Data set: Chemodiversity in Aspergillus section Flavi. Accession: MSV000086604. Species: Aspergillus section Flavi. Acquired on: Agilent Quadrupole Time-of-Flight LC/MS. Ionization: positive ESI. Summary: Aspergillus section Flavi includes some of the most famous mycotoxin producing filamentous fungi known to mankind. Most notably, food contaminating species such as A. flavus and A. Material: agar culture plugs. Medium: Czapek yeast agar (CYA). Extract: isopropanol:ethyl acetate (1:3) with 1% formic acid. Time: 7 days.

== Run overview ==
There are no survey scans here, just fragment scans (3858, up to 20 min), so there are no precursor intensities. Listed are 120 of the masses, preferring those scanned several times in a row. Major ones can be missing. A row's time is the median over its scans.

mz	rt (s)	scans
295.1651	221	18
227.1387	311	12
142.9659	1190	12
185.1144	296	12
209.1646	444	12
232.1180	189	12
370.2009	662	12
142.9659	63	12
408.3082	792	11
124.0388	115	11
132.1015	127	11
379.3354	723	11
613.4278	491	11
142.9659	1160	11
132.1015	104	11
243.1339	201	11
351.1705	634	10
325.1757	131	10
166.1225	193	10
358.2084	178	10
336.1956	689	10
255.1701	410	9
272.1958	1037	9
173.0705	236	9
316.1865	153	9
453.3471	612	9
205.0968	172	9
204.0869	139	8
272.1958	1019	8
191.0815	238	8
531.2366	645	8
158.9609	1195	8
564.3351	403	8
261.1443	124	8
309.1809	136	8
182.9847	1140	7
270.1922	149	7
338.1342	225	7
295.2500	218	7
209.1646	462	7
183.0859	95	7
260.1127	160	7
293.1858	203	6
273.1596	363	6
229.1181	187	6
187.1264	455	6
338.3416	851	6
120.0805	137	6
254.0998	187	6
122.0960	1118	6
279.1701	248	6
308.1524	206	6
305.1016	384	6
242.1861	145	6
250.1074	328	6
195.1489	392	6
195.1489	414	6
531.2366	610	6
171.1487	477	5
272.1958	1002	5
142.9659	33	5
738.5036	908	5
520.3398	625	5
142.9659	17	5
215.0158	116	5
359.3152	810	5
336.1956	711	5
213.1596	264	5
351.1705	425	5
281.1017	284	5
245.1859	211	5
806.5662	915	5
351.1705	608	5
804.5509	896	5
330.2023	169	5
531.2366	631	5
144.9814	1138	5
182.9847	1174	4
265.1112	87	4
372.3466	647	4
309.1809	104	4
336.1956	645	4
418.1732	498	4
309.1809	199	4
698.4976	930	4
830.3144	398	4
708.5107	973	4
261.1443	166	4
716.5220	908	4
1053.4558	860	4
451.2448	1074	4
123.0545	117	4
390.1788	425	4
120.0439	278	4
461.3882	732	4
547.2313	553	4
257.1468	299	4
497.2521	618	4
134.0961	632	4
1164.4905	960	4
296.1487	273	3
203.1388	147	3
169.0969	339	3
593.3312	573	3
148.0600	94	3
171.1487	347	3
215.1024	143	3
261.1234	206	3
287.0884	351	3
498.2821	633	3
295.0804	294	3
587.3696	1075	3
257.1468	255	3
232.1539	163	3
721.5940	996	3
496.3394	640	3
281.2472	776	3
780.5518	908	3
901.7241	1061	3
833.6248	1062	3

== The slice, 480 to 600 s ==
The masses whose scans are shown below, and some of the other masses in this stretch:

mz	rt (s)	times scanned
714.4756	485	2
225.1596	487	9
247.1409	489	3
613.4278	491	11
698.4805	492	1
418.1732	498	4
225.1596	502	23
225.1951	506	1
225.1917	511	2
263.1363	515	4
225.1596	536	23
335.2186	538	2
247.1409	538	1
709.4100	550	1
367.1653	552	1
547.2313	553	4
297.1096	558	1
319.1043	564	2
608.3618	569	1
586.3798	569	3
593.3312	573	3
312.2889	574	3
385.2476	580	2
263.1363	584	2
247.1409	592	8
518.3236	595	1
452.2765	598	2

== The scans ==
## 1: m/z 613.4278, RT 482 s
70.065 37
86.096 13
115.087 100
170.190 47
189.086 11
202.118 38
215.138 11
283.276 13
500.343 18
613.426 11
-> Low-mass fragments fit 170.190 C11H24N+, 115.087 C5H11N2O+, 86.096 C5H12N+, 70.065 C4H8N+. Commonly read as 70.065 (proline immonium), though other structures fit.

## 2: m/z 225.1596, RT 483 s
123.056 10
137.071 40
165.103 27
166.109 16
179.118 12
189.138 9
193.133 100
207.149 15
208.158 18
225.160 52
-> Ion formula C12H21N2O2+; adduct and structure open. Estimated probability 1.00. Class: Diazines.
Fragment ions:
m/z 137.071 C7H9N2O+
m/z 165.103 C9H13N2O+
m/z 166.109 C9H14N2O+•
m/z 179.118 C10H15N2O+
m/z 189.138 C12H17N2+
m/z 193.133 C11H17N2O+
m/z 207.149 C12H19N2O+
m/z 225.160 precursor

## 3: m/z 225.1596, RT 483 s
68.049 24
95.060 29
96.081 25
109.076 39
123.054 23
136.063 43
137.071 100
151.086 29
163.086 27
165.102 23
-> Ion C12H21N2O2+, likely [M+H]+ of C12H20N2O2; structure open. Estimated probability 0.83.
Fragment ions:
m/z 68.049 C4H6N+
m/z 95.060 C5H7N2+
m/z 96.081 C6H10N+
m/z 109.076 C6H9N2+
m/z 136.063 C7H8N2O+•
m/z 137.071 C7H9N2O+
m/z 151.086 C8H11N2O+
m/z 163.086 C9H11N2O+
m/z 165.102 C9H13N2O+
Ranked candidates for C12H20N2O2 [M+H]+:
0.50 Aspergillic acid, CCC(C)c1cnc(CC(C)C)c(=O)n1O
0.09 3,6-di(butan-2-yl)-1-hydroxypyrazin-2-one, CCC(C)c1ncc(C(C)CC)n(O)c1=O
0.41 not listed

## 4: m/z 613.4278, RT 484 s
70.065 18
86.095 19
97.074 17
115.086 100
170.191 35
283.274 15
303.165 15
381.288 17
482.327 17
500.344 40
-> Low-mass fragments fit 170.191 C11H24N+, 115.086 C5H11N2O+, 86.095 C5H12N+, 70.065 C4H8N+. Commonly read as 86.095 (leucine or isoleucine immonium), 70.065 (proline immonium), though other structures fit.

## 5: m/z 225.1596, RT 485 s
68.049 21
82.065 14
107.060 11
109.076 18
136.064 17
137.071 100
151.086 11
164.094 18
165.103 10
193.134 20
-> Ion C12H21N2O2+, likely [M+H]+ of C12H20N2O2; structure open. Estimated probability 0.83. Class: Diazines.
Fragment ions:
m/z 68.049 C4H6N+
m/z 82.065 C5H8N+
m/z 107.060 C6H7N2+
m/z 109.076 C6H9N2+
m/z 136.064 C7H8N2O+•
m/z 137.071 C7H9N2O+
m/z 151.086 C8H11N2O+
m/z 164.094 C9H12N2O+•
m/z 165.103 C9H13N2O+
m/z 193.134 C11H17N2O+
Ranked candidates for C12H20N2O2 [M+H]+:
0.50 Aspergillic acid, CCC(C)c1cnc(CC(C)C)c(=O)n1O
0.09 3,6-di(butan-2-yl)-1-hydroxypyrazin-2-one, CCC(C)c1ncc(C(C)CC)n(O)c1=O
0.41 not listed

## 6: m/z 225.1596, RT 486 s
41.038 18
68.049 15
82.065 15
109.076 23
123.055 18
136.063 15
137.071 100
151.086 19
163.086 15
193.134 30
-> Ion C12H21N2O2+, likely [M+H]+ of C12H20N2O2; structure open. Estimated probability 0.83.
Fragment ions:
m/z 41.038 C3H5+
m/z 68.049 C4H6N+
m/z 82.065 C5H8N+
m/z 109.076 C6H9N2+
m/z 123.055 C6H7N2O+
m/z 136.063 C7H8N2O+•
m/z 137.071 C7H9N2O+
m/z 151.086 C8H11N2O+
m/z 163.086 C9H11N2O+
m/z 193.134 C11H17N2O+
Ranked candidates for C12H20N2O2 [M+H]+:
0.50 Aspergillic acid, CCC(C)c1cnc(CC(C)C)c(=O)n1O
0.09 3,6-di(butan-2-yl)-1-hydroxypyrazin-2-one, CCC(C)c1ncc(C(C)CC)n(O)c1=O
0.41 not listed

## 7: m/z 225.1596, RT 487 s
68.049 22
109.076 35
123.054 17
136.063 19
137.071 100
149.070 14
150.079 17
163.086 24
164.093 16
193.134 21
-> Ion C12H21N2O2+, likely [M+H]+ of C12H20N2O2; structure open. Estimated probability 0.84. Class: Diazines.
Fragment ions:
m/z 68.049 C4H6N+
m/z 109.076 C6H9N2+
m/z 123.054 C6H7N2O+
m/z 136.063 C7H8N2O+•
m/z 137.071 C7H9N2O+
m/z 150.079 C8H10N2O+•
m/z 163.086 C9H11N2O+
m/z 164.093 C9H12N2O+•
m/z 193.134 C11H17N2O+
Ranked candidates for C12H20N2O2 [M+H]+:
0.50 Aspergillic acid, CCC(C)c1cnc(CC(C)C)c(=O)n1O
0.09 3,6-di(butan-2-yl)-1-hydroxypyrazin-2-one, CCC(C)c1ncc(C(C)CC)n(O)c1=O
0.41 not listed

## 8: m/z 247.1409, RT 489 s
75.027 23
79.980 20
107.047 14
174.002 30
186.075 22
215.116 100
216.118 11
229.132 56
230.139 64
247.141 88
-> Ion formula C12H20N2NaO2+; adduct and structure open. Estimated probability 0.98. Class: Diazines. This ion alone may not settle the call.
Fragment ions:
m/z 107.047 C5H8NaO+
m/z 215.116 C11H16N2NaO+
m/z 229.132 C12H18N2NaO+
m/z 230.139 C12H19N2NaO+•
m/z 247.141 precursor

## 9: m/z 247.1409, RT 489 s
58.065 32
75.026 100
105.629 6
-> Tentative composition C12H20N2NaO2+. This ion alone may not settle the call. Much of the strong signal is not assigned to this ion.

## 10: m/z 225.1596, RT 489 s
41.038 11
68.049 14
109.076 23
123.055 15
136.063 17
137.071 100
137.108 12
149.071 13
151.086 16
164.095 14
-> Ion C12H21N2O2+, likely [M+H]+ of C12H20N2O2; structure open. Estimated probability 0.84. Class: Diazines.
Fragment ions:
m/z 41.038 C3H5+
m/z 68.049 C4H6N+
m/z 109.076 C6H9N2+
m/z 123.055 C6H7N2O+
m/z 136.063 C7H8N2O+•
m/z 137.071 C7H9N2O+
m/z 137.108 C8H13N2+
m/z 151.086 C8H11N2O+
m/z 164.095 C9H12N2O+•
Ranked candidates for C12H20N2O2 [M+H]+:
0.50 Aspergillic acid, CCC(C)c1cnc(CC(C)C)c(=O)n1O
0.09 3,6-di(butan-2-yl)-1-hydroxypyrazin-2-one, CCC(C)c1ncc(C(C)CC)n(O)c1=O
0.41 not listed

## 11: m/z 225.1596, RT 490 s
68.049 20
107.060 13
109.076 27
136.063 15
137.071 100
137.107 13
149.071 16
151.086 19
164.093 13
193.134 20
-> Ion C12H21N2O2+, likely [M+H]+ of C12H20N2O2; structure open. Estimated probability 0.84. Class: Diazines.
Fragment ions:
m/z 68.049 C4H6N+
m/z 107.060 C6H7N2+
m/z 109.076 C6H9N2+
m/z 136.063 C7H8N2O+•
m/z 137.071 C7H9N2O+
m/z 137.107 C8H13N2+
m/z 151.086 C8H11N2O+
m/z 164.093 C9H12N2O+•
m/z 193.134 C11H17N2O+
Ranked candidates for C12H20N2O2 [M+H]+:
0.50 Aspergillic acid, CCC(C)c1cnc(CC(C)C)c(=O)n1O
0.09 3,6-di(butan-2-yl)-1-hydroxypyrazin-2-one, CCC(C)c1ncc(C(C)CC)n(O)c1=O
0.41 not listed

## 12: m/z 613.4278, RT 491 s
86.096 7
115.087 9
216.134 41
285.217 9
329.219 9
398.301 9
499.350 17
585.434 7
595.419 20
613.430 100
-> Precursor loses H2O to 595.419, CO to 585.434. Low-mass fragments fit 115.087 C5H11N2O+, 86.096 C5H12N+. Commonly read as 86.096 (leucine or isoleucine immonium), though other structures fit. Candidate ion formulas, none certain: C30H57N6O7+ 0.23.

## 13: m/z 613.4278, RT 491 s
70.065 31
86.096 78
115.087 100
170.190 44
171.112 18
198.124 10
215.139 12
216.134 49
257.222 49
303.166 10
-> Tentative composition C30H57N6O7+. Estimated probability 0.68.
Fragment ions:
m/z 70.065 C4H8N+
m/z 86.096 C5H12N+
m/z 115.087 C5H11N2O+
m/z 170.190 C11H24N+
m/z 171.112 C8H15N2O2+
m/z 215.139 C10H19N2O3+
m/z 216.134 C9H18N3O3+
m/z 257.222 C14H29N2O2+
m/z 303.166 C12H23N4O5+

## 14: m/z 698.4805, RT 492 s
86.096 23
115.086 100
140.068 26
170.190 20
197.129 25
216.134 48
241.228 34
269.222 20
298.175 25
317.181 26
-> Low-mass fragments fit 170.190 C11H24N+, 115.086 C5H11N2O+, 86.096 C5H12N+. Commonly read as 86.096 (leucine or isoleucine immonium), though other structures fit.

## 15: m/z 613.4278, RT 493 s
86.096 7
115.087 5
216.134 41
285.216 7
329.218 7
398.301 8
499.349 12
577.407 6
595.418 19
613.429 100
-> Precursor loses H2O to 595.418, 2 H2O to 577.407. Low-mass fragments fit 115.087 C5H11N2O+, 86.096 C5H12N+. Commonly read as 86.096 (leucine or isoleucine immonium), though other structures fit. Candidate ion formulas, none certain: C30H57N6O7+ 0.26; C35H57N4O5+ 0.13.

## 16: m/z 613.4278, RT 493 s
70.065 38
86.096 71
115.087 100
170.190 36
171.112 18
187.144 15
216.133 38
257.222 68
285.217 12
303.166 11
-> Tentative composition C30H57N6O7+. Estimated probability 0.68.
Fragment ions:
m/z 70.065 C4H8N+
m/z 86.096 C5H12N+
m/z 115.087 C5H11N2O+
m/z 170.190 C11H24N+
m/z 171.112 C8H15N2O2+
m/z 187.144 C9H19N2O2+
m/z 216.133 C9H18N3O3+
m/z 257.222 C14H29N2O2+
m/z 285.217 C15H29N2O3+
m/z 303.166 C12H23N4O5+

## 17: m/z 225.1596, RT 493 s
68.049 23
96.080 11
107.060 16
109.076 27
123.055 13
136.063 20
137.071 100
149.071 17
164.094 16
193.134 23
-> Ion C12H21N2O2+, likely [M+H]+ of C12H20N2O2; structure open. Estimated probability 0.84. Class: Diazines.
Fragment ions:
m/z 68.049 C4H6N+
m/z 96.080 C6H10N+
m/z 107.060 C6H7N2+
m/z 109.076 C6H9N2+
m/z 123.055 C6H7N2O+
m/z 136.063 C7H8N2O+•
m/z 137.071 C7H9N2O+
m/z 164.094 C9H12N2O+•
m/z 193.134 C11H17N2O+
Ranked candidates for C12H20N2O2 [M+H]+:
0.50 Aspergillic acid, CCC(C)c1cnc(CC(C)C)c(=O)n1O
0.09 3,6-di(butan-2-yl)-1-hydroxypyrazin-2-one, CCC(C)c1ncc(C(C)CC)n(O)c1=O
0.41 not listed

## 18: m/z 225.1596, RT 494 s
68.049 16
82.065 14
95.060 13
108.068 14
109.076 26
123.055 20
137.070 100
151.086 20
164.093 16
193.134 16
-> Ion C12H21N2O2+, likely [M+H]+ of C12H20N2O2; structure open. Estimated probability 0.84. Class: Diazines.
Fragment ions:
m/z 68.049 C4H6N+
m/z 82.065 C5H8N+
m/z 95.060 C5H7N2+
m/z 108.068 C6H8N2+•
m/z 109.076 C6H9N2+
m/z 123.055 C6H7N2O+
m/z 137.070 C7H9N2O+
m/z 151.086 C8H11N2O+
m/z 164.093 C9H12N2O+•
m/z 193.134 C11H17N2O+
Ranked candidates for C12H20N2O2 [M+H]+:
0.50 Aspergillic acid, CCC(C)c1cnc(CC(C)C)c(=O)n1O
0.09 3,6-di(butan-2-yl)-1-hydroxypyrazin-2-one, CCC(C)c1ncc(C(C)CC)n(O)c1=O
0.41 not listed

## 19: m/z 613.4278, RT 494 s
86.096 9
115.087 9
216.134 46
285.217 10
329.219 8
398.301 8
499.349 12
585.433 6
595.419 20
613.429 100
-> Precursor loses H2O to 595.419, CO to 585.433. Low-mass fragments fit 115.087 C5H11N2O+, 86.096 C5H12N+. Commonly read as 86.096 (leucine or isoleucine immonium), though other structures fit. Candidate ion formulas, none certain: C30H57N6O7+ 0.17.

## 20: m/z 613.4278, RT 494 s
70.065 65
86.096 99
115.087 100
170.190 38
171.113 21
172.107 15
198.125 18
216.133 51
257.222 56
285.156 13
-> Tentative composition C30H57N6O7+. Estimated probability 0.68.
Fragment ions:
m/z 70.065 C4H8N+
m/z 86.096 C5H12N+
m/z 115.087 C5H11N2O+
m/z 170.190 C11H24N+
m/z 171.113 C8H15N2O2+
m/z 172.107 C7H14N3O2+
m/z 216.133 C9H18N3O3+
m/z 257.222 C14H29N2O2+
m/z 285.156 C12H21N4O4+

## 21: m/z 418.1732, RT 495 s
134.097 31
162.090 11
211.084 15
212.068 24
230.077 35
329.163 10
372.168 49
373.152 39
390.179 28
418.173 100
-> Ion C22H25N3NaO4+, likely [M+Na]+ of C22H25N3O4; structure open. Estimated probability 0.94. Class: Carboxylic acids and derivatives.
Fragment ions:
m/z 134.097 C9H12N+
m/z 162.090 C10H12NO+
m/z 211.084 C11H12N2NaO+
m/z 212.068 C11H11NNaO2+
m/z 230.077 C11H13NNaO3+
m/z 372.168 C21H23N3NaO2+
m/z 373.152 C21H22N2NaO3+
m/z 390.179 C21H25N3NaO3+
m/z 418.173 precursor

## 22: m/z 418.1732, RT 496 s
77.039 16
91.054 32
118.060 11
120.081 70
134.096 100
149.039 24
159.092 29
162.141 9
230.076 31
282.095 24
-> Ion C22H25N3NaO4+, likely [M+Na]+ of C22H25N3O4; structure open. Estimated probability 0.90. Class: Carboxylic acids and derivatives. This scan alone may not settle the call.
Fragment ions:
m/z 77.039 C6H5+
m/z 91.054 C7H7+
m/z 118.060 C3H8N3O2+
m/z 120.081 C8H10N+
m/z 134.096 C9H12N+
m/z 159.092 C10H11N2+
m/z 282.095 C14H15N2NaO3+•

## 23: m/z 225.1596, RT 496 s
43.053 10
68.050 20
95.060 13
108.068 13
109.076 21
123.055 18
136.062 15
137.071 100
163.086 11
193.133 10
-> Ion C12H21N2O2+, likely [M+H]+ of C12H20N2O2; structure open. Estimated probability 0.84. Class: Diazines.
Fragment ions:
m/z 43.053 C3H7+
m/z 68.050 C4H6N+
m/z 95.060 C5H7N2+
m/z 108.068 C6H8N2+•
m/z 109.076 C6H9N2+
m/z 123.055 C6H7N2O+
m/z 136.062 C7H8N2O+•
m/z 137.071 C7H9N2O+
m/z 163.086 C9H11N2O+
m/z 193.133 C11H17N2O+
Ranked candidates for C12H20N2O2 [M+H]+:
0.50 Aspergillic acid, CCC(C)c1cnc(CC(C)C)c(=O)n1O
0.09 3,6-di(butan-2-yl)-1-hydroxypyrazin-2-one, CCC(C)c1ncc(C(C)CC)n(O)c1=O
0.41 not listed

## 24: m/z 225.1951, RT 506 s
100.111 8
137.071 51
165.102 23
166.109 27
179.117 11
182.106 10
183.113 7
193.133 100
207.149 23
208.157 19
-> Ion formula C13H25N2O+; adduct and structure open. Much of the strong signal is not assigned to this ion.

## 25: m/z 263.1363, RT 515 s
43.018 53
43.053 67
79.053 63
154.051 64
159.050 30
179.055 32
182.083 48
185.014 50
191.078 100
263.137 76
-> Ion C12H20N2NaO3+, likely [M+Na]+ of C12H20N2O3; structure open. Estimated probability 0.76.
Fragment ions:
m/z 43.018 C2H3O+
m/z 43.053 C3H7+
m/z 79.053 C6H7+
m/z 191.078 C8H12N2NaO2+
m/z 263.137 precursor

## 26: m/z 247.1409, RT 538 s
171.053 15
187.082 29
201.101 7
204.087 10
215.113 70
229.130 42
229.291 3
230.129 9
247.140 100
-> Ion formula C12H20N2NaO2+; adduct and structure open. This ion alone may not settle the call.

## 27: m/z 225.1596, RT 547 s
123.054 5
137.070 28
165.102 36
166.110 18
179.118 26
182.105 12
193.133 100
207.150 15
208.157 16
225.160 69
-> Ion formula C12H21N2O2+; adduct and structure open. Estimated probability 1.00. Class: Diazines.
Fragment ions:
m/z 123.054 C6H7N2O+
m/z 137.070 C7H9N2O+
m/z 165.102 C9H13N2O+
m/z 166.110 C9H14N2O+•
m/z 179.118 C10H15N2O+
m/z 182.105 C9H14N2O2+•
m/z 193.133 C11H17N2O+
m/z 208.157 C12H20N2O+•
m/z 225.160 precursor

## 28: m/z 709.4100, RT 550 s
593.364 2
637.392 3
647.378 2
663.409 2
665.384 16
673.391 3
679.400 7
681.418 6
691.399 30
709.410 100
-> Precursor loses H2O to 691.399, CH2O to 679.400, 2 H2O to 673.391. Candidate ion formulas, none certain: C33H61N2O14+ 0.36.

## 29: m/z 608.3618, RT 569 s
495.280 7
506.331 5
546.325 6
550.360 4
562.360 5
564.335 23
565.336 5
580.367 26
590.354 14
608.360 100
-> Ion C28H51N5NaO8+, likely [M+Na]+ of C28H51N5O8; structure open. Estimated probability 0.92. Class: Carboxylic acids and derivatives. This ion alone may not settle the call.
Fragment ions:
m/z 580.367 C27H51N5NaO7+
m/z 590.354 C28H49N5NaO7+
m/z 608.360 precursor

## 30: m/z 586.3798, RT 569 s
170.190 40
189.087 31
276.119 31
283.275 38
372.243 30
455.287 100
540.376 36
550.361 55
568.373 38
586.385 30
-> Comes out with scan 29, and the two masses fit one molecule, C28H51N5O8, as [M+Na]+ there and [M+H]+ here. The ion is then C28H52N5O8+.
Fragment ions:
m/z 170.190 C11H24N+
m/z 189.087 C7H13N2O4+
m/z 276.119 C10H18N3O6+
m/z 283.275 C17H35N2O+
m/z 372.243 C13H34N5O7+
m/z 540.376 C27H50N5O6+
m/z 550.361 C28H48N5O6+
m/z 586.385 precursor

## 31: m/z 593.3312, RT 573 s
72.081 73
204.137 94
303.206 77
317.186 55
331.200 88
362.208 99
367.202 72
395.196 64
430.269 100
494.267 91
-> Ion C33H45N4O6+, likely [M+H]+ of C33H44N4O6; structure open. Estimated probability 0.97. Class: Carboxylic acids and derivatives.
Fragment ions:
m/z 72.081 C4H10N+
m/z 204.137 C13H18NO+
m/z 303.206 C18H27N2O2+
m/z 317.186 C18H25N2O3+
m/z 331.200 C19H27N2O3+
m/z 367.202 C22H27N2O3+
m/z 395.196 C23H27N2O4+
m/z 430.269 C24H36N3O4+

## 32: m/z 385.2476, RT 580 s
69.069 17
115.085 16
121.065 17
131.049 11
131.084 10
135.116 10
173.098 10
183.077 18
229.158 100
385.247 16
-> Ion C23H33N2O3+, likely [M+H]+ of C23H32N2O3; structure open. Estimated probability 0.74.
Fragment ions:
m/z 69.069 C5H9+
m/z 115.085 C5H11N2O+
m/z 121.065 C8H9O+
m/z 131.049 C9H7O+
m/z 135.116 C10H15+
m/z 229.158 C16H21O+
m/z 385.247 precursor

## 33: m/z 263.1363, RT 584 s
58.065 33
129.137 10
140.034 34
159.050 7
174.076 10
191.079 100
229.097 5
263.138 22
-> Ion C12H20N2NaO3+, likely [M+Na]+ of C12H20N2O3; structure open. Estimated probability 0.91. Class: Diazines. This ion alone may not settle the call.
Fragment ions:
m/z 58.065 C3H8N+
m/z 140.034 C6H6NO3+
m/z 174.076 C8H11N2NaO+•
m/z 191.079 C8H12N2NaO2+
m/z 263.138 precursor

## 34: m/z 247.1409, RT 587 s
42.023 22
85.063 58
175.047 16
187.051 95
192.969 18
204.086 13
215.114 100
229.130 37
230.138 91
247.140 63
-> Ion formula C12H20N2NaO2+; adduct and structure open. Estimated probability 0.98. Class: Diazines. This ion alone may not settle the call.
Fragment ions:
m/z 175.047 C7H8N2NaO2+
m/z 204.086 C9H13N2NaO2+•
m/z 215.114 C11H16N2NaO+
m/z 229.130 C12H18N2NaO+
m/z 230.138 C12H19N2NaO+•
m/z 247.140 precursor

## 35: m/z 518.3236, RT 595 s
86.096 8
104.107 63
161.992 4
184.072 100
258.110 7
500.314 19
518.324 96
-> Lipid: LPC 18:3 (C26H48NO7P, [M+H]+).
Fragment ions:
m/z 86.096 C5H12N+
m/z 104.107 C5H14NO+
m/z 184.072 C5H15NO4P+
m/z 500.314 C26H47NO6P+
m/z 518.324 precursor

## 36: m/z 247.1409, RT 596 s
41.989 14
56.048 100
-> Tentative composition C12H20N2NaO2+. This ion alone may not settle the call. Much of the strong signal is not assigned to this ion.

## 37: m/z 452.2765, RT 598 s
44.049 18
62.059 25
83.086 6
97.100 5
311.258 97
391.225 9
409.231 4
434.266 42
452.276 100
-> Level 3: LPE 16:1 | C21H42NO7P | [M+H]+.
Fragment ions:
m/z 44.049 C2H6N+
m/z 62.059 C2H8NO+
m/z 83.086 C6H11+
m/z 97.100 C7H13+
m/z 311.258 C19H35O3+
m/z 391.225 C19H36O6P+
m/z 409.231 C19H38O7P+
m/z 434.266 C21H41NO6P+
m/z 452.276 precursor

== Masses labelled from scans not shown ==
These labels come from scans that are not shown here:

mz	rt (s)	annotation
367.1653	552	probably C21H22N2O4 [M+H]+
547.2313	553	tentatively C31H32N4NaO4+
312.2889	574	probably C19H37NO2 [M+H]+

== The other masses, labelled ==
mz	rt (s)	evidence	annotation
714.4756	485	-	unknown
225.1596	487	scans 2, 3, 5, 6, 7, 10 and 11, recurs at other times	probably C12H20N2O2 [M+H]+ (perhaps background, or a peak's tail)
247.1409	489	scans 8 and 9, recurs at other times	probably C12H20N2NaO2+ (perhaps background, or a peak's tail)
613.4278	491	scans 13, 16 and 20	tentatively C30H57N6O7+
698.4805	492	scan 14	unknown
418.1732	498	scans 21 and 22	probably C22H25N3O4 [M+Na]+
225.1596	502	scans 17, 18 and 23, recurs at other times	probably C12H20N2O2 [M+H]+ (perhaps background, or a peak's tail)
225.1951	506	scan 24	probably C13H25N2O+ (the spectrum may be mixed)
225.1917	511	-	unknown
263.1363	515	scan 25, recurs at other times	probably C12H20N2O3 [M+Na]+ (perhaps background, or a peak's tail)
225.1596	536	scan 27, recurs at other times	C12H21N2O2+ (perhaps background, or a peak's tail)
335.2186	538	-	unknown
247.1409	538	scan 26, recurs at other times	probably C12H20N2NaO2+ (perhaps background, or a peak's tail)
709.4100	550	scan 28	unknown
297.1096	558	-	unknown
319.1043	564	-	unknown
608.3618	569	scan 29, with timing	probably [M+Na]+ of the molecule that gives 586.3798 (C28H51N5O8)
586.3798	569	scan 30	probably C28H51N5O8 [M+H]+
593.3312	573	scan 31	probably C33H44N4O6 [M+H]+
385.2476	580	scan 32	probably C23H32N2O3 [M+H]+
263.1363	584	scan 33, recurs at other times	probably C12H20N2O3 [M+Na]+ (perhaps background, or a peak's tail)
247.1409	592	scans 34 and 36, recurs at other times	probably C12H20N2NaO2+ (perhaps background, or a peak's tail)
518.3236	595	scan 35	LPC 18:3, C26H48NO7P [M+H]+
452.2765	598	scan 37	LPE 16:1, C21H42NO7P [M+H]+

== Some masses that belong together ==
- At 569 s, 2 masses probably come from one molecule, C28H51N5O8: 586.3798 [M+H]+ and 608.3618 [M+Na]+.